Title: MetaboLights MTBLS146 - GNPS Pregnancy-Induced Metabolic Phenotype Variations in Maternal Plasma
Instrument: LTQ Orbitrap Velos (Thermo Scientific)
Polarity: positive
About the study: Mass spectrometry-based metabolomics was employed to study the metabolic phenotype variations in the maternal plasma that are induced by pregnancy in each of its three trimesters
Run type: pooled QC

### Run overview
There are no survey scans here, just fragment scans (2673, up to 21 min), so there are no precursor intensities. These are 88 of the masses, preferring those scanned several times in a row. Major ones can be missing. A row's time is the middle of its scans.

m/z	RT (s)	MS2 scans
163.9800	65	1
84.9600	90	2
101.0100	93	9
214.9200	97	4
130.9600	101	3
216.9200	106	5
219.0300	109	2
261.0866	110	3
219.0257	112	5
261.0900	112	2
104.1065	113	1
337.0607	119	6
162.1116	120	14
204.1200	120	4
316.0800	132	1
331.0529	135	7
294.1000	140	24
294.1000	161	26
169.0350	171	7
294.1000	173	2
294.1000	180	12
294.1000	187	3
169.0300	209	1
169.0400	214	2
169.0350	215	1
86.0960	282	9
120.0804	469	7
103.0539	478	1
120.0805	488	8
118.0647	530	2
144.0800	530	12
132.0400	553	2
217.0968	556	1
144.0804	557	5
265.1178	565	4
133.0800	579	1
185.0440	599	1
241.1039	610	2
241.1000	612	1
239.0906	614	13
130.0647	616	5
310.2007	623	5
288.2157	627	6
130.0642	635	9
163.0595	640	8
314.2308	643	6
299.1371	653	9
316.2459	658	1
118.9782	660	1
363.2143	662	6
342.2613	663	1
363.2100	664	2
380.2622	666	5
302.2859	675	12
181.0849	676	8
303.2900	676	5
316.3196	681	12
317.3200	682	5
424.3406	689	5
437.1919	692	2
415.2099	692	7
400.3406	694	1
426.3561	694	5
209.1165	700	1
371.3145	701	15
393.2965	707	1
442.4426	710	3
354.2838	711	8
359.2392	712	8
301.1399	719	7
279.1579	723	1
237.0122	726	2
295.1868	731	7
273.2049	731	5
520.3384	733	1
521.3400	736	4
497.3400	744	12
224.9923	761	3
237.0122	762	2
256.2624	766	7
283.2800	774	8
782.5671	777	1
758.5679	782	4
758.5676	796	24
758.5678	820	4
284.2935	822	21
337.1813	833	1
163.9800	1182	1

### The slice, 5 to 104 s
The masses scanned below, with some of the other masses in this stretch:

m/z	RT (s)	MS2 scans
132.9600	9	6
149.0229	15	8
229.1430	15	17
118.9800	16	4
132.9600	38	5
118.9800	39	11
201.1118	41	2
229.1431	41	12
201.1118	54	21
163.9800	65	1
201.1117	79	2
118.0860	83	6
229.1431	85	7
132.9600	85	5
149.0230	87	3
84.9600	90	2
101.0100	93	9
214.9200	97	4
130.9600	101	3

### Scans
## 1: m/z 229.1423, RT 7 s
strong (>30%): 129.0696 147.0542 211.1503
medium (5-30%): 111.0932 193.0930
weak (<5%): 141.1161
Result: The ion is C12H21O4+. This scan alone may not settle the call. Much of the strong signal is not assigned to this ion.

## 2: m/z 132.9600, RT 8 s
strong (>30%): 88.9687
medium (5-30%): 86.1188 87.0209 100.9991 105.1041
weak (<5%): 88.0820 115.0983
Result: Reads as inorganic or metal-containing ion. This scan alone may not settle the call. Confidence 0.78.

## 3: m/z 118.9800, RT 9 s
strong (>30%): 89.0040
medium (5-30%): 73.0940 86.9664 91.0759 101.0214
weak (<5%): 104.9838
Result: Reads as inorganic or metal-containing ion. This scan alone may not settle the call. Confidence 0.78.

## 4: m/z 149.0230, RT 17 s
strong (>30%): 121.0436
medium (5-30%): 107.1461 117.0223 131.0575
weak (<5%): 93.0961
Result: Ion formula probably C8H5O3+. This scan alone may not settle the call. Much of the strong signal is not assigned to this ion.

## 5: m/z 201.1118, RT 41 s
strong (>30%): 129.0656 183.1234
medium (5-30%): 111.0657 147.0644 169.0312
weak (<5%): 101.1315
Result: Ion formula probably C10H17O4+. This scan alone may not settle the call. Much of the strong signal is not assigned to this ion.

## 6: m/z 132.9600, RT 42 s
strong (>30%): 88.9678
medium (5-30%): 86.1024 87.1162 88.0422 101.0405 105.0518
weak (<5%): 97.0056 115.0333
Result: Reads as inorganic or metal-containing ion. This scan alone may not settle the call. Confidence 0.78.

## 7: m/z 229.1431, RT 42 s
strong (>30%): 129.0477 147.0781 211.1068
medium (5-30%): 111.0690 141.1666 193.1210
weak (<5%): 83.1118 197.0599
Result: Ion formula probably C12H21O4+. This scan alone may not settle the call. Much of the strong signal is not assigned to this ion.

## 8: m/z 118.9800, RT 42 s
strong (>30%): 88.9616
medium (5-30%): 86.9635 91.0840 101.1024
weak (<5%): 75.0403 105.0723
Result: Reads as inorganic or metal-containing ion. This scan alone may not settle the call. Confidence 0.78.

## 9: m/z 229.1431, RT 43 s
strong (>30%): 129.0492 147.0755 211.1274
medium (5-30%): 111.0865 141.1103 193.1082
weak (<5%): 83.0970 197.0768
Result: Ion formula probably C12H21O4+. This scan alone may not settle the call. Much of the strong signal is not assigned to this ion.

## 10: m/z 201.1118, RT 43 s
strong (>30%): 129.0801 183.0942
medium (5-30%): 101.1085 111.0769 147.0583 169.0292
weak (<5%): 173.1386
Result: Ion formula probably C10H17O4+. This scan alone may not settle the call. Much of the strong signal is not assigned to this ion.

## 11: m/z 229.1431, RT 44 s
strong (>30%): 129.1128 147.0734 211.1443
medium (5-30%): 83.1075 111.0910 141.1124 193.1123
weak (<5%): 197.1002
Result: Ion formula probably C12H21O4+. This scan alone may not settle the call. Much of the strong signal is not assigned to this ion.

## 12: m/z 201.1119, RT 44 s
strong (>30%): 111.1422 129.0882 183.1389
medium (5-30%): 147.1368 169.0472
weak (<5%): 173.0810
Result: Ion formula probably C10H17O4+. This scan alone may not settle the call. Much of the strong signal is not assigned to this ion.

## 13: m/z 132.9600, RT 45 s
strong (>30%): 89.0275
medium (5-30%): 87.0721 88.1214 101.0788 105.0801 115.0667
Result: Reads as inorganic or metal-containing ion. This scan alone may not settle the call. Confidence 0.78.

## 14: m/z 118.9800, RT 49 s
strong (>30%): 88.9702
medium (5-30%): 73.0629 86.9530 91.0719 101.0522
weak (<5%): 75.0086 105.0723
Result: Reads as inorganic or metal-containing ion. This scan alone may not settle the call. Confidence 0.78.

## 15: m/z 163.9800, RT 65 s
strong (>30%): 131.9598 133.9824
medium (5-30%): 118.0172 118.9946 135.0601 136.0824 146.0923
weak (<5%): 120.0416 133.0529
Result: Reads as inorganic or metal-containing ion. This scan alone may not settle the call. Confidence 0.78.

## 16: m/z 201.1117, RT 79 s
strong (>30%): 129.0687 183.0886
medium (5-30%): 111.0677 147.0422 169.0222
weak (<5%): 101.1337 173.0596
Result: Ion formula probably C10H17O4+. This scan alone may not settle the call. Much of the strong signal is not assigned to this ion.

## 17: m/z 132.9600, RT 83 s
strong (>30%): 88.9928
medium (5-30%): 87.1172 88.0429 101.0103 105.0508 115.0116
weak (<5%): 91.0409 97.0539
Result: Reads as inorganic or metal-containing ion. This scan alone may not settle the call. Confidence 0.78.

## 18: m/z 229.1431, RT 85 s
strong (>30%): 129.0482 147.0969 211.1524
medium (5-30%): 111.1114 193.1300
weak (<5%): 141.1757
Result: Ion formula probably C12H21O4+. This scan alone may not settle the call. Much of the strong signal is not assigned to this ion.

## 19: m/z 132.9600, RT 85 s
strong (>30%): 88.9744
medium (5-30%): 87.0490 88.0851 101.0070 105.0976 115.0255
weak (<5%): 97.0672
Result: Reads as inorganic or metal-containing ion. This scan alone may not settle the call. Confidence 0.78.

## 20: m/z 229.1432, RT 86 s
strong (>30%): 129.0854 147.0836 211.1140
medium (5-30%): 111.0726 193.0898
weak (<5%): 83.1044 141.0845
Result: Ion formula probably C12H21O4+. This scan alone may not settle the call. Much of the strong signal is not assigned to this ion.

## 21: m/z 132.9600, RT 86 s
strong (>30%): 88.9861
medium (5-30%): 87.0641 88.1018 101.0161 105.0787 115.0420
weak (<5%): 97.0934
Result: Reads as inorganic or metal-containing ion. This scan alone may not settle the call. Confidence 0.78.

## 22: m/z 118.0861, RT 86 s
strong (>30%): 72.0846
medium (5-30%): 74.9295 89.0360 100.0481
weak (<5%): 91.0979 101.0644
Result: The ion is C5H12NO2+. Much of the strong signal is not assigned to this ion.

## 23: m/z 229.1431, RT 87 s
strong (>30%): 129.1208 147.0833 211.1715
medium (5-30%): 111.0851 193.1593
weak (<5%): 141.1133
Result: Ion formula probably C12H21O4+. This scan alone may not settle the call. Much of the strong signal is not assigned to this ion.

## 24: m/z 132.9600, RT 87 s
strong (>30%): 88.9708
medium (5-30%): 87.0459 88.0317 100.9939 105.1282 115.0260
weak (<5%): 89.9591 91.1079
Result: Reads as inorganic or metal-containing ion. This scan alone may not settle the call. Confidence 0.78.

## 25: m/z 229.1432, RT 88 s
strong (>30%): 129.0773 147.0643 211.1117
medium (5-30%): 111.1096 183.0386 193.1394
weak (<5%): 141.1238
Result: The ion is C12H21O4+. This scan alone may not settle the call. Much of the strong signal is not assigned to this ion.

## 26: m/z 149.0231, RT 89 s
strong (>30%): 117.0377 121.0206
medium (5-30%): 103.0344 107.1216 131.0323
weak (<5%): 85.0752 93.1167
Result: Ion formula probably C8H5O3+. This scan alone may not settle the call. Much of the strong signal is not assigned to this ion.

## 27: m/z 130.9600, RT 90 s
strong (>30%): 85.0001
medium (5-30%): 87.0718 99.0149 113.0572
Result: Reads as inorganic or metal-containing ion. This scan alone may not settle the call. Confidence 0.78.

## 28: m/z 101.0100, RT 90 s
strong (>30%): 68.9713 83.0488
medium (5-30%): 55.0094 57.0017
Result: Reads as inorganic or metal-containing ion. This scan alone may not settle the call. Confidence 0.78.

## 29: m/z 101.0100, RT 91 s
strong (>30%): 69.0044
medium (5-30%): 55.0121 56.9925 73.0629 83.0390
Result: Reads as inorganic or metal-containing ion. This scan alone may not settle the call. Confidence 0.78.

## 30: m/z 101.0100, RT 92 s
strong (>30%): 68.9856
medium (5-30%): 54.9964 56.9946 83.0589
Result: Reads as inorganic or metal-containing ion. This scan alone may not settle the call. Confidence 0.72.

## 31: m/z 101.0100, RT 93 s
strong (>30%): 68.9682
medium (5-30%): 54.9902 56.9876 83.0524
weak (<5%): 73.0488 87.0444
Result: Reads as inorganic or metal-containing ion. This scan alone may not settle the call. Confidence 0.78.

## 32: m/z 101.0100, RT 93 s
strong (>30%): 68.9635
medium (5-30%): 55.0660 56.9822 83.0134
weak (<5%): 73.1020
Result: Reads as inorganic or metal-containing ion. Confidence 0.80.

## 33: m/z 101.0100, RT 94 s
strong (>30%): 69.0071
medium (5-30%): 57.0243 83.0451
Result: Reads as inorganic or metal-containing ion. This scan alone may not settle the call. Confidence 0.78.

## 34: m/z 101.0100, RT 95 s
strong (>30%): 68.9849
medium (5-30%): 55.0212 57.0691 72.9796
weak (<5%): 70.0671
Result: Reads as inorganic or metal-containing ion. This scan alone may not settle the call. Confidence 0.78.

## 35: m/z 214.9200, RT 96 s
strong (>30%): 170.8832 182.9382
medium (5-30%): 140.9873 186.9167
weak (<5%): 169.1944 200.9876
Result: Reads as inorganic or metal-containing ion. Confidence 0.80.

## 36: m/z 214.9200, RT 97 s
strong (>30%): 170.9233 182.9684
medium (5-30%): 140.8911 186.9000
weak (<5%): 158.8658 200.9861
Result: Reads as inorganic or metal-containing ion. This scan alone may not settle the call. Confidence 0.78.

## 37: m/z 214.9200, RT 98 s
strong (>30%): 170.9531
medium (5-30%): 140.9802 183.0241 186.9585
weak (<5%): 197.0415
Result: Reads as inorganic or metal-containing ion. This scan alone may not settle the call. Confidence 0.78.

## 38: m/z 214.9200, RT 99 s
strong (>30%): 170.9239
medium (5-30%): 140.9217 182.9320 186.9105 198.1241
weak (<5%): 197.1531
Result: Reads as inorganic or metal-containing ion. Confidence 0.80.

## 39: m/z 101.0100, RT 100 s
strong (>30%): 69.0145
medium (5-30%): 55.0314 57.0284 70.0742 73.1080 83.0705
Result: Reads as inorganic or metal-containing ion. This scan alone may not settle the call. Confidence 0.78.

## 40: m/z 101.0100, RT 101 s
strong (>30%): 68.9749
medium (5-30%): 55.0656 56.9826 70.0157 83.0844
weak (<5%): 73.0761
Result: Reads as inorganic or metal-containing ion. This scan alone may not settle the call. Confidence 0.78.

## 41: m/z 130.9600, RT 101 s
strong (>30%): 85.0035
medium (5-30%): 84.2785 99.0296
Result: Reads as inorganic or metal-containing ion. This scan alone may not settle the call. Confidence 0.78.

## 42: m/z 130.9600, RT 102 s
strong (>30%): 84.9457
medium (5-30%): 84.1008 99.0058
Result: Reads as inorganic or metal-containing ion. This scan alone may not settle the call. Confidence 0.78.

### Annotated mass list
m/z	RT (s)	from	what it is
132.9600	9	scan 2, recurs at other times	probably an inorganic or metal-containing ion (perhaps background, or a peak's tail)
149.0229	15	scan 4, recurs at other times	tentatively C8H5O3+ (the spectrum may be mixed) (perhaps background, or a peak's tail)
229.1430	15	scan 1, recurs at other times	probably C12H21O4+ (the spectrum may be mixed) (perhaps background, or a peak's tail)
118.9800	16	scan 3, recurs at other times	probably an inorganic or metal-containing ion (perhaps background, or a peak's tail)
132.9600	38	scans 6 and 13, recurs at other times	probably an inorganic or metal-containing ion (perhaps background, or a peak's tail)
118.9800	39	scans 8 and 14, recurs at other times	probably an inorganic or metal-containing ion (perhaps background, or a peak's tail)
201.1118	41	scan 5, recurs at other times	tentatively C10H17O4+ (the spectrum may be mixed) (perhaps background, or a peak's tail)
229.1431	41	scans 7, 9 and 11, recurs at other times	tentatively C12H21O4+ (the spectrum may be mixed) (perhaps background, or a peak's tail)
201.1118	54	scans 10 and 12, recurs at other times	tentatively C10H17O4+ (the spectrum may be mixed) (perhaps background, or a peak's tail)
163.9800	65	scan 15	probably an inorganic or metal-containing ion
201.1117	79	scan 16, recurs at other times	tentatively C10H17O4+ (the spectrum may be mixed) (perhaps background, or a peak's tail)
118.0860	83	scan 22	probably C5H12NO2+ (the spectrum may be mixed)
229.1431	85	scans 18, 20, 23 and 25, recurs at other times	tentatively C12H21O4+ (the spectrum may be mixed) (perhaps background, or a peak's tail)
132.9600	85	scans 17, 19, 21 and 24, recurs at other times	probably an inorganic or metal-containing ion (perhaps background, or a peak's tail)
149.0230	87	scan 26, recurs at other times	tentatively C8H5O3+ (the spectrum may be mixed) (perhaps background, or a peak's tail)
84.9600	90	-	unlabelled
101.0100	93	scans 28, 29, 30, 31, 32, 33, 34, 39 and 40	probably an inorganic or metal-containing ion
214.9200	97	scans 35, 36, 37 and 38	probably an inorganic or metal-containing ion
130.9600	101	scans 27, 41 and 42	probably an inorganic or metal-containing ion